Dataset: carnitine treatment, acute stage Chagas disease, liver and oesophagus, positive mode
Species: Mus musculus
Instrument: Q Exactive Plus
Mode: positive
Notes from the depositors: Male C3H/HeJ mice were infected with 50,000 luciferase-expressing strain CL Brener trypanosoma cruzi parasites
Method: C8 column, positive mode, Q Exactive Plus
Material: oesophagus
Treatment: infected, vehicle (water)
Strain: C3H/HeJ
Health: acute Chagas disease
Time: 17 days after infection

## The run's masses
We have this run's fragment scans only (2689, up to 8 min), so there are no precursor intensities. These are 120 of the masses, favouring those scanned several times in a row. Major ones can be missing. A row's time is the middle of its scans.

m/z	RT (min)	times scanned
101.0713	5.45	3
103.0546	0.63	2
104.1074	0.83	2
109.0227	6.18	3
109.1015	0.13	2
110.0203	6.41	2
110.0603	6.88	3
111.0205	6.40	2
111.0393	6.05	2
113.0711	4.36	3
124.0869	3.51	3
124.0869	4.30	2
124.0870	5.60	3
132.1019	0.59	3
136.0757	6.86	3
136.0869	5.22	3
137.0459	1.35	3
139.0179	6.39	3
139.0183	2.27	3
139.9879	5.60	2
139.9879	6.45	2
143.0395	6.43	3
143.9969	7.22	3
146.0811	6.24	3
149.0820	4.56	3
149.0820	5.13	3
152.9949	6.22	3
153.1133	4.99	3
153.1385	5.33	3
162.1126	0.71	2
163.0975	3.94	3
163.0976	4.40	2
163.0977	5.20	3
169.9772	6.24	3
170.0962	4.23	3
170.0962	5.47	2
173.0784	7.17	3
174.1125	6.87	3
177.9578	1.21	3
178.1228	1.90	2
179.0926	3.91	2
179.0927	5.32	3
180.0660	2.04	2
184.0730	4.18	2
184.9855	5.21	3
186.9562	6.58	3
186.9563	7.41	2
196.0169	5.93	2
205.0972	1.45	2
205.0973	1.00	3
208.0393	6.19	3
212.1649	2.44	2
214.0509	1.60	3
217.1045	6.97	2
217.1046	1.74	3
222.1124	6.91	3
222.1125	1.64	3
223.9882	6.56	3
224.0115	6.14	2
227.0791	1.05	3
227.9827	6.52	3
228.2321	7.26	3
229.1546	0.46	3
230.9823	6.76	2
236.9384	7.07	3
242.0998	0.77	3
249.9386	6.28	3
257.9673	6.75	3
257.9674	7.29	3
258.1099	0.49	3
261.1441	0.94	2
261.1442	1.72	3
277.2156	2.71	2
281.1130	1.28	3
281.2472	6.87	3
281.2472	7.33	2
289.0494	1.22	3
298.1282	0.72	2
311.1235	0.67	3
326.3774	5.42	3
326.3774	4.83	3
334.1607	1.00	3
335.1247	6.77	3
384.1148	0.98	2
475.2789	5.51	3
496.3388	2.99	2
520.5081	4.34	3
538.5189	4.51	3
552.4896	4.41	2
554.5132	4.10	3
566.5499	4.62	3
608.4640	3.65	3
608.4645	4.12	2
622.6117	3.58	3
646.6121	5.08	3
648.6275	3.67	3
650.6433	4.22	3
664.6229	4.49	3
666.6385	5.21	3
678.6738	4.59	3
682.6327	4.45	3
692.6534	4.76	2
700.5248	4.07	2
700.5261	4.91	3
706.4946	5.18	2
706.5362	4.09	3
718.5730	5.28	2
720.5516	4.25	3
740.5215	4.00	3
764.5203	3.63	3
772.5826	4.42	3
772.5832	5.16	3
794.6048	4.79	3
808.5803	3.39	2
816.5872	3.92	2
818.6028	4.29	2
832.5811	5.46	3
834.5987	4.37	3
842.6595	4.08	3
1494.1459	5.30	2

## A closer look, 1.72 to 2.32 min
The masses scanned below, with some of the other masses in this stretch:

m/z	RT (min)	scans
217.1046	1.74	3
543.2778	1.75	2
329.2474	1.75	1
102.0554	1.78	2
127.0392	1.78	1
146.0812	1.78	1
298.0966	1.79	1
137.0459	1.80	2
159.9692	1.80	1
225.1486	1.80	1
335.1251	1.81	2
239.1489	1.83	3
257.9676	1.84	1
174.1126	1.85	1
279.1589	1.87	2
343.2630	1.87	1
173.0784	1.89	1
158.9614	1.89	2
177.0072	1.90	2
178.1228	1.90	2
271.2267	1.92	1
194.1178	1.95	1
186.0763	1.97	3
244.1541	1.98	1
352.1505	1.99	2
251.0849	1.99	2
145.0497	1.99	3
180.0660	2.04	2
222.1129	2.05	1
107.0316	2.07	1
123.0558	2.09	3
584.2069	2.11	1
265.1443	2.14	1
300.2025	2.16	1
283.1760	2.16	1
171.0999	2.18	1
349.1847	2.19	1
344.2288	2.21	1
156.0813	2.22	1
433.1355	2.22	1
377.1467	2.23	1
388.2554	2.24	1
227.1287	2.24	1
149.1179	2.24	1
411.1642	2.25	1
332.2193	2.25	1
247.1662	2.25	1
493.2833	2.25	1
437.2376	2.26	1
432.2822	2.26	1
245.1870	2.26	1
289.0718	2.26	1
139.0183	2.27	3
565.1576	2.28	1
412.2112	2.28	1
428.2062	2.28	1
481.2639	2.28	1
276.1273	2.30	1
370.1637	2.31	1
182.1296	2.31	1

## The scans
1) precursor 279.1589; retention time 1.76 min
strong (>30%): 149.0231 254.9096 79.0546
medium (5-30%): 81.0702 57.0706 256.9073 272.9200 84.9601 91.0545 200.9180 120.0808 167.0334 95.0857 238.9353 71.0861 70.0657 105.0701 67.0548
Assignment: Fragments with one fitting formula: 120.0808 C8H10N+, 105.0701 C8H9+, 95.0857 C7H11+, 91.0545 C7H7+, 81.0702 C6H9+, 79.0546 C6H7+, 71.0861 C5H11+, 70.0657 C4H8N+, 67.0548 C5H7+, 57.0706 C4H9+. Possible markers: 120.0808 (phenylalanine immonium), 91.0545 (benzyl or tropylium), 70.0657 (proline immonium).

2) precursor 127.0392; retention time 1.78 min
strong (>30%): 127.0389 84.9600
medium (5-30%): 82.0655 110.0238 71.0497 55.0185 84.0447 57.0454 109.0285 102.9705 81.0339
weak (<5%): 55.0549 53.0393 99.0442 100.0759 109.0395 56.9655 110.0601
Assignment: Tentative composition C6H7O3+. This scan alone may not settle the call.

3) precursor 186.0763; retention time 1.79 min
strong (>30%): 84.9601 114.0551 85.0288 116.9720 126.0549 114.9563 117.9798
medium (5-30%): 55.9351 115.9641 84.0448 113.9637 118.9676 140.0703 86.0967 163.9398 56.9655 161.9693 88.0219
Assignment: The ion is C8H12NO4+. This scan alone may not settle the call. Some main peaks are unassigned, so the spectrum may be mixed.

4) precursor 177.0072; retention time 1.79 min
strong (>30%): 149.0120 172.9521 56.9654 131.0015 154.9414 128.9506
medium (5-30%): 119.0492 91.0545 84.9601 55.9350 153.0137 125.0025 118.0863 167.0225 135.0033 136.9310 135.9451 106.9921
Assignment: Probably not a sample metabolite as such: iron adduct ion, FeC2H9N4O2+. (p = 0.94)

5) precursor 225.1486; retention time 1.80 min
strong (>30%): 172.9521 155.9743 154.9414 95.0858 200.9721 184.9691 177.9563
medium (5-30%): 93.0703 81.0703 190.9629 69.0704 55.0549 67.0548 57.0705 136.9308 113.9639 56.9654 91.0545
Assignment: Fragments with one fitting formula: 95.0858 C7H11+, 93.0703 C7H9+, 91.0545 C7H7+, 81.0703 C6H9+, 69.0704 C5H9+, 67.0548 C5H7+, 57.0705 C4H9+, 55.0549 C4H7+. Possible markers: 91.0545 (benzyl or tropylium).

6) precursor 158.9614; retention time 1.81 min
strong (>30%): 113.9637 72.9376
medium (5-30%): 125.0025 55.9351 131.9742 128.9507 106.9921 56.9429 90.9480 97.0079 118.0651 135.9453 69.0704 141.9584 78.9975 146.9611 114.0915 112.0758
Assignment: Reads as salt cluster ion. (p = 0.97)

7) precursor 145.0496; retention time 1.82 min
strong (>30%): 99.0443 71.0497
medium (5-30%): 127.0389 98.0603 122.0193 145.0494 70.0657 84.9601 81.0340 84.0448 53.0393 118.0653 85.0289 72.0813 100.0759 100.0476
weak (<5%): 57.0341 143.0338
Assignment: Neutral losses: H2O to 127.0389, CH2O2 to 99.0443, CH2O2 + H2O to 81.0340, C2H2O3 to 71.0497. Fragments with one fitting formula: 99.0443 C5H7O2+, 85.0289 C4H5O2+, 84.0448 C4H6NO+, 81.0340 C5H5O+, 71.0497 C4H7O+, 53.0393 C4H5+.

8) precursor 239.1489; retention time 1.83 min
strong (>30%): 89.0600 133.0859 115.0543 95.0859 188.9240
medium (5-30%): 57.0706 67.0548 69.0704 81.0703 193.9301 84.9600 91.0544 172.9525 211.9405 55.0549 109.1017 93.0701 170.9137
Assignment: Fragments with one fitting formula: 109.1017 C8H13+, 89.0600 C4H9O2+, 69.0704 C5H9+, 67.0548 C5H7+, 57.0706 C4H9+, 55.0549 C4H7+. Possible markers: 89.0600 (polyethylene glycol unit).

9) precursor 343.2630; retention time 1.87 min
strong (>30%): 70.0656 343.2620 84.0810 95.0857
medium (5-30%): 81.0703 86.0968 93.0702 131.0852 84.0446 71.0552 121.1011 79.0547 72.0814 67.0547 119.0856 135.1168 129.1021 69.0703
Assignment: Fragments with one fitting formula: 135.1168 C10H15+, 131.0852 C10H11+, 121.1011 C9H13+, 119.0856 C9H11+, 95.0857 C7H11+, 93.0702 C7H9+, 86.0968 C5H12N+, 84.0810 C5H10N+, 84.0446 C4H6NO+, 81.0703 C6H9+, 79.0547 C6H7+, 72.0814 C4H10N+, 70.0656 C4H8N+, 69.0703 C5H9+, 67.0547 C5H7+. Possible markers: 86.0968 (leucine or isoleucine immonium), 84.0810 (lysine or pipecolate immonium), 84.0446 (glutamate or glutamine fragment).

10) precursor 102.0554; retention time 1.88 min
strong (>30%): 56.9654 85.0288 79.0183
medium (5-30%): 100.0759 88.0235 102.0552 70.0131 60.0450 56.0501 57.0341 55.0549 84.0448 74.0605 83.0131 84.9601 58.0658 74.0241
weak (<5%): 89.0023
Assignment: Tentative composition C4H8NO2+. Some main peaks are unassigned, so the spectrum may be mixed.

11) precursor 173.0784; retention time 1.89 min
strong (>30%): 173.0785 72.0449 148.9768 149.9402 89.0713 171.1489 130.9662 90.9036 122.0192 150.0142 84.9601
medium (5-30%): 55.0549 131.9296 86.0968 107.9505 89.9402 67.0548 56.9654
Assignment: Unknown.

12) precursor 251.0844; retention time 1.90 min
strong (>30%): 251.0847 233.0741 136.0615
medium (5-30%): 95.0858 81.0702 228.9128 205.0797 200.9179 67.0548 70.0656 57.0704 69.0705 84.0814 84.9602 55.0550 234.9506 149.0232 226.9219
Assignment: Tentative composition C12H15N2O2S+. (p = 0.80).
Peaks:
  55.0550 = C4H7+
  57.0704 = C4H9+
  67.0548 = C5H7+
  69.0705 = C5H9+
  70.0656 = C4H8N+
  81.0702 = C6H9+
  84.0814 = C5H10N+
  95.0858 = C7H11+
  205.0797 = C11H13N2S+
  233.0741 = C12H13N2OS+
  251.0847 = precursor

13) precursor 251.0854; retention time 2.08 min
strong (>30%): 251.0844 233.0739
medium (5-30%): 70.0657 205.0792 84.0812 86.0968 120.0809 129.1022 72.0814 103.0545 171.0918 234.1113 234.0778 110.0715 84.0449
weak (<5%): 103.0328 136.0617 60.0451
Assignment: The ion is C12H15N2O2S+. (p = 0.97).
Peaks:
  60.0451 = C2H6NO+
  70.0657 = C4H8N+
  72.0814 = C4H10N+
  84.0449 = C4H6NO+
  84.0812 = C5H10N+
  103.0328 = C3H7N2S+
  103.0545 = C8H7+
  120.0809 = C8H10N+
  171.0918 = C11H11N2+
  205.0792 = C11H13N2S+
  233.0739 = C12H13N2OS+
  251.0844 = precursor

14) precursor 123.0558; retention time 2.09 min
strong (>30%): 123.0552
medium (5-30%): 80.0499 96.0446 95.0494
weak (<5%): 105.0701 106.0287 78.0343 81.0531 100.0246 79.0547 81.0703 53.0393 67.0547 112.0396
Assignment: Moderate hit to Nicotinamide, NC(=O)c1cccnc1; C6H6N2O as [M+H]+. The formula is firmer than the structure. The isomer Isonicotinamide (NC(=O)c1ccncc1) fits about as well. Class: Organoheterocyclic compounds / Pyridines and derivatives.
Peaks:
  53.0393 = C4H5+
  78.0343 = C5H4N+
  80.0499 = C5H6N+
  96.0446 = C5H6NO+
  106.0287 = C6H4NO+
  123.0552 = precursor

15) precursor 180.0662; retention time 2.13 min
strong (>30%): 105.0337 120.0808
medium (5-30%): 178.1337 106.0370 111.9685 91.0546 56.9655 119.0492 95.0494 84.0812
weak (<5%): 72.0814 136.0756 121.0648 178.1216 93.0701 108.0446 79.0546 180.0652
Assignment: Likely formula C9H9NO3 ([M+H]+, ion C9H10NO3+). (p = 0.93). Class: Benzene and substituted derivatives.
Peaks:
  91.0546 = C7H7+
  95.0494 = C6H7O+
  105.0337 = C7H5O+
  119.0492 = C8H7O+
  121.0648 = C8H9O+
  136.0756 = C8H10NO+
  180.0652 = precursor
Chance of each structure for C9H9NO3 [M+H]+:
  40% Hippuric acid, O=C(O)CNC(=O)c1ccccc1
  60% other

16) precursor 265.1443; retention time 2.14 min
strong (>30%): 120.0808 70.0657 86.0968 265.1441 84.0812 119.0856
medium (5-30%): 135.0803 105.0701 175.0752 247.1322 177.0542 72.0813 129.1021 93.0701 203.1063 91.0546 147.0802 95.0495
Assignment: Candidate ion formulas, none certain: C16H17N4+, score 0.41. Fragments with one fitting formula: 120.0808 C8H10N+, 119.0856 C9H11+, 105.0701 C8H9+, 95.0495 C6H7O+, 93.0701 C7H9+, 91.0546 C7H7+, 86.0968 C5H12N+, 84.0812 C5H10N+, 72.0813 C4H10N+, 70.0657 C4H8N+. Possible markers: 120.0808 (phenylalanine immonium), 91.0546 (benzyl or tropylium), 86.0968 (leucine or isoleucine immonium).

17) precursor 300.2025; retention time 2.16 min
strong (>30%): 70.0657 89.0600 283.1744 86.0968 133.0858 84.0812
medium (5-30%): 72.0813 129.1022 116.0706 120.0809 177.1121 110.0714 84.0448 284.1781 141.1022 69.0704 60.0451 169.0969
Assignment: The ion is C12H30NO7+. (p = 1.00). Class: Organooxygen compounds.
Peaks:
  69.0704 = C5H9+
  89.0600 = C4H9O2+
  133.0858 = C6H13O3+
  283.1744 = C12H27O7+

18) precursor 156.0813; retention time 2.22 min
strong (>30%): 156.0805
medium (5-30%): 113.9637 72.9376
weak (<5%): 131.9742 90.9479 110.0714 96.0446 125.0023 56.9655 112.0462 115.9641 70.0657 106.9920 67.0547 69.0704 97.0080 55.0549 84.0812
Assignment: No confident match or formula.

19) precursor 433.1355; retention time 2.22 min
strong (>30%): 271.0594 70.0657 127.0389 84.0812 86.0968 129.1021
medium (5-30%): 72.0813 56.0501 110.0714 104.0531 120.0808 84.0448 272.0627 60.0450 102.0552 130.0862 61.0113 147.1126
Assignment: Candidate ion formulas, none certain: C20H25N4O3S2+, score 0.23; C19H21N4O8+, score 0.08. Fragments with one fitting formula: 147.1126 C6H15N2O2+, 120.0808 C8H10N+, 110.0714 C5H8N3+, 102.0552 C4H8NO2+, 86.0968 C5H12N+, 84.0812 C5H10N+, 84.0448 C4H6NO+, 72.0813 C4H10N+, 70.0657 C4H8N+, 60.0450 C2H6NO+, 56.0501 C3H6N+. Possible markers: 120.0808 (phenylalanine immonium), 110.0714 (histidine immonium), 86.0968 (leucine or isoleucine immonium).

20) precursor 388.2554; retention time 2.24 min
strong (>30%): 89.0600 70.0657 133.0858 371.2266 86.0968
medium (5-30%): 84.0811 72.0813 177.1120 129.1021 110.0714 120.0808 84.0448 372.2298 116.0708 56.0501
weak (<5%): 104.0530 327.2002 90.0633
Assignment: The ion is C16H38NO9+. (p = 0.99). Class: Organooxygen compounds.
Peaks:
  89.0600 = C4H9O2+
  133.0858 = C6H13O3+
  177.1120 = C8H17O4+
  327.2002 = C14H31O8+
  371.2266 = C16H35O9+

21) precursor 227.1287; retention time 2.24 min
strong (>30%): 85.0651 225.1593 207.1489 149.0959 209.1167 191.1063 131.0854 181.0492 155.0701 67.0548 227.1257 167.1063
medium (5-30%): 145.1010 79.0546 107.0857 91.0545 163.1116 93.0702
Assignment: Fragments with one fitting formula: 107.0857 C8H11+, 93.0702 C7H9+, 91.0545 C7H7+, 85.0651 C5H9O+, 79.0546 C6H7+, 67.0548 C5H7+. Possible markers: 91.0545 (benzyl or tropylium).

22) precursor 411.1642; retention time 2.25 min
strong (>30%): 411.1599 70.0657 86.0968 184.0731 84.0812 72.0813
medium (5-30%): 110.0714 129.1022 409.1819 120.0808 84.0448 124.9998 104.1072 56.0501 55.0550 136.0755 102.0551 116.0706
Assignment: Fragments with one fitting formula: 120.0808 C8H10N+, 116.0706 C5H10NO2+, 110.0714 C5H8N3+, 104.1072 C5H14NO+, 102.0551 C4H8NO2+, 86.0968 C5H12N+, 84.0812 C5H10N+, 84.0448 C4H6NO+, 72.0813 C4H10N+, 70.0657 C4H8N+, 56.0501 C3H6N+, 55.0550 C4H7+. Possible markers: 120.0808 (phenylalanine immonium), 110.0714 (histidine immonium), 84.0812 (lysine or pipecolate immonium).

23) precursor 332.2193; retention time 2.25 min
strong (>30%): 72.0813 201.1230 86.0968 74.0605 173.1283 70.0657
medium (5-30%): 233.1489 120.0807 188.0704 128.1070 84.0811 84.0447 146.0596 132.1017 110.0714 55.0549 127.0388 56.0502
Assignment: Likely formula C15H29N3O5 ([M+H]+, ion C15H30N3O5+). (p = 0.97). Class: Polypeptides.
Peaks:
  55.0549 = C4H7+
  56.0502 = C3H6N+
  70.0657 = C4H8N+
  72.0813 = C4H10N+
  74.0605 = C3H8NO+
  84.0447 = C4H6NO+
  84.0811 = C5H10N+
  86.0968 = C5H12N+
  110.0714 = C5H8N3+
  120.0807 = C8H10N+
  127.0388 = C6H7O3+
  128.1070 = C7H14NO+
  132.1017 = C6H14NO2+
  146.0596 = C9H8NO+
  173.1283 = C8H17N2O2+
  201.1230 = C9H17N2O3+
  233.1489 = C10H21N2O4+
Chance of each structure for C15H29N3O5 [M+H]+:
  13% Val-Thr-Leu, CC(C)CC(NC(=O)C(NC(=O)C(N)C(C)C)C(C)O)C(=O)O
  5% Val-Thr-Ile, CCC(C)C(NC(=O)C(NC(=O)C(N)C(C)C)C(C)O)C(=O)O
  82% other

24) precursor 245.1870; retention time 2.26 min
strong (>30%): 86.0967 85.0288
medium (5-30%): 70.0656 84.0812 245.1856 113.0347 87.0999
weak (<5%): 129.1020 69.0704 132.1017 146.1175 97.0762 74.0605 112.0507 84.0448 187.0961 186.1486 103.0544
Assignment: [M+H]+ of C12H24N2O3. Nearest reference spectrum H-Leu-Ile-OH, CCC(C)C(NC(=O)C(N)CC(C)C)C(=O)O; the fit is partial, so an isomer is as likely. The spectrum does not separate it from Leucylleucine (CC(C)CC(N)C(=O)NC(CC(C)C)C(=O)O). Class: Carboxylic acids and derivatives.
Peaks:
  69.0704 = C5H9+
  70.0656 = C4H8N+
  74.0605 = C3H8NO+
  84.0812 = C5H10N+
  86.0967 = C5H12N+
  129.1020 = C6H13N2O+
  132.1017 = C6H14NO2+
  146.1175 = C7H16NO2+
  245.1856 = precursor

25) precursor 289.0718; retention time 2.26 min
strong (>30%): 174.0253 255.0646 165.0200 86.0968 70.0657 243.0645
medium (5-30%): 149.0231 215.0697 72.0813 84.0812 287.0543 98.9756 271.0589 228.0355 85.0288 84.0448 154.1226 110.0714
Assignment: Fragments with one fitting formula: 110.0714 C5H8N3+, 86.0968 C5H12N+, 85.0288 C4H5O2+, 84.0812 C5H10N+, 84.0448 C4H6NO+, 72.0813 C4H10N+, 70.0657 C4H8N+. Possible markers: 86.0968 (leucine or isoleucine immonium), 84.0812 (lysine or pipecolate immonium), 70.0657 (proline immonium).

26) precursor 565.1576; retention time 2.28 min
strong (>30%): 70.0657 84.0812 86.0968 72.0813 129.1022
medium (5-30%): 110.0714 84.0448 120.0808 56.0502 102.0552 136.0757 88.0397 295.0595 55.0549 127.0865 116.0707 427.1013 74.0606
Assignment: Fragments with one fitting formula: 120.0808 C8H10N+, 116.0707 C5H10NO2+, 110.0714 C5H8N3+, 102.0552 C4H8NO2+, 88.0397 C3H6NO2+, 86.0968 C5H12N+, 84.0812 C5H10N+, 84.0448 C4H6NO+, 74.0606 C3H8NO+, 72.0813 C4H10N+, 70.0657 C4H8N+, 56.0502 C3H6N+, 55.0549 C4H7+. Possible markers: 120.0808 (phenylalanine immonium), 110.0714 (histidine immonium), 86.0968 (leucine or isoleucine immonium).

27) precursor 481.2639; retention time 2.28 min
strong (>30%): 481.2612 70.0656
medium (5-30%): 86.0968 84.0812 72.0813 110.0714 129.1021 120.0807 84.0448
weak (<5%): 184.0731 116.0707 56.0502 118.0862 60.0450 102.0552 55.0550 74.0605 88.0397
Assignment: Fragments with one fitting formula: 120.0807 C8H10N+, 118.0862 C5H12NO2+, 116.0707 C5H10NO2+, 110.0714 C5H8N3+, 102.0552 C4H8NO2+, 88.0397 C3H6NO2+, 86.0968 C5H12N+, 84.0812 C5H10N+, 84.0448 C4H6NO+, 74.0605 C3H8NO+, 72.0813 C4H10N+, 70.0656 C4H8N+, 60.0450 C2H6NO+, 56.0502 C3H6N+, 55.0550 C4H7+. Possible markers: 120.0807 (phenylalanine immonium), 110.0714 (histidine immonium), 84.0812 (lysine or pipecolate immonium).

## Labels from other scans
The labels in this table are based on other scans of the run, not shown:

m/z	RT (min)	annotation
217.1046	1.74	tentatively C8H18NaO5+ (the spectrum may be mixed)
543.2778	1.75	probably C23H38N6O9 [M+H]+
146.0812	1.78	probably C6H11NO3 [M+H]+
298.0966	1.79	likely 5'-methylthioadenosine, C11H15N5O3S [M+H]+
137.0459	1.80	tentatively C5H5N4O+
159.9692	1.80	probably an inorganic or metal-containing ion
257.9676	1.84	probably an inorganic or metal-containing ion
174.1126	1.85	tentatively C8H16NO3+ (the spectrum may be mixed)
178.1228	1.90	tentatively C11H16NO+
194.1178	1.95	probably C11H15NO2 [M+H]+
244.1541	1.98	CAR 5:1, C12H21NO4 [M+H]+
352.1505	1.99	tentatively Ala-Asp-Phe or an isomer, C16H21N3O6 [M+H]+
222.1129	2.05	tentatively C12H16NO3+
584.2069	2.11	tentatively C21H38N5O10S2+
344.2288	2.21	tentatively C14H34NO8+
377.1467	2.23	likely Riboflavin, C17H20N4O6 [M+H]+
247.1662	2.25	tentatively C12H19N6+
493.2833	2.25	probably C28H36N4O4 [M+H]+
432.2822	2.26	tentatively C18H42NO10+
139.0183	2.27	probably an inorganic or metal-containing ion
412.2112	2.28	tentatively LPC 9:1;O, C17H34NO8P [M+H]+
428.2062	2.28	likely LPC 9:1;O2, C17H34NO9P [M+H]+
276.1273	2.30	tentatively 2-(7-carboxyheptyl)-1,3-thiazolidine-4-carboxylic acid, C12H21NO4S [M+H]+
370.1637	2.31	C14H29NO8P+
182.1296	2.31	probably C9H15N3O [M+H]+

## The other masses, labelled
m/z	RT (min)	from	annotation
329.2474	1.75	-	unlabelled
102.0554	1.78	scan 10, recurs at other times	tentatively C4H8NO2+ (the spectrum may be mixed) (perhaps background, or a peak's tail)
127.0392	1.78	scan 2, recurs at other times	tentatively C6H7O3+ (perhaps background, or a peak's tail)
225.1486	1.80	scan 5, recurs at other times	unlabelled (perhaps background, or a peak's tail)
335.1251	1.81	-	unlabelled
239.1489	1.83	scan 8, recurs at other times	unlabelled (perhaps background, or a peak's tail)
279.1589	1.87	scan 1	unlabelled
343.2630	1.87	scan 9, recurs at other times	unlabelled (perhaps background, or a peak's tail)
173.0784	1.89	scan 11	unlabelled
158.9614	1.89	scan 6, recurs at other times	probably a salt cluster ion (perhaps background, or a peak's tail)
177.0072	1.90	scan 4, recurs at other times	probably an iron adduct ion (perhaps background, or a peak's tail)
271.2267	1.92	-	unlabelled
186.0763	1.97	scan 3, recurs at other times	probably C8H12NO4+ (the spectrum may be mixed) (perhaps background, or a peak's tail)
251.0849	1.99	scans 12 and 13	tentatively C12H15N2O2S+
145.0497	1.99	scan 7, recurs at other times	unlabelled (perhaps background, or a peak's tail)
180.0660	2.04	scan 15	probably C9H9NO3 [M+H]+
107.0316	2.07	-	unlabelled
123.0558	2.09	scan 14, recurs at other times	tentatively Nicotinamide or an isomer, C6H6N2O [M+H]+ (perhaps background, or a peak's tail)
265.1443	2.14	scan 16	unlabelled
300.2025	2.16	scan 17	C12H30NO7+
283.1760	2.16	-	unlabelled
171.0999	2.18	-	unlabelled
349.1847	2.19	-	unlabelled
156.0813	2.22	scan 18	unlabelled
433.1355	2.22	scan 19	unlabelled
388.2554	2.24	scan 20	C16H38NO9+
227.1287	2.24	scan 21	unlabelled
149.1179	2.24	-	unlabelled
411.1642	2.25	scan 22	unlabelled
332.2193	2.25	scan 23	probably C15H29N3O5 [M+H]+
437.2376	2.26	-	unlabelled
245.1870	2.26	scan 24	tentatively H-Leu-Ile-OH or an isomer, C12H24N2O3 [M+H]+
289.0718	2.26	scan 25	unlabelled
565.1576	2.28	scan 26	unlabelled
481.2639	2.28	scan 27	unlabelled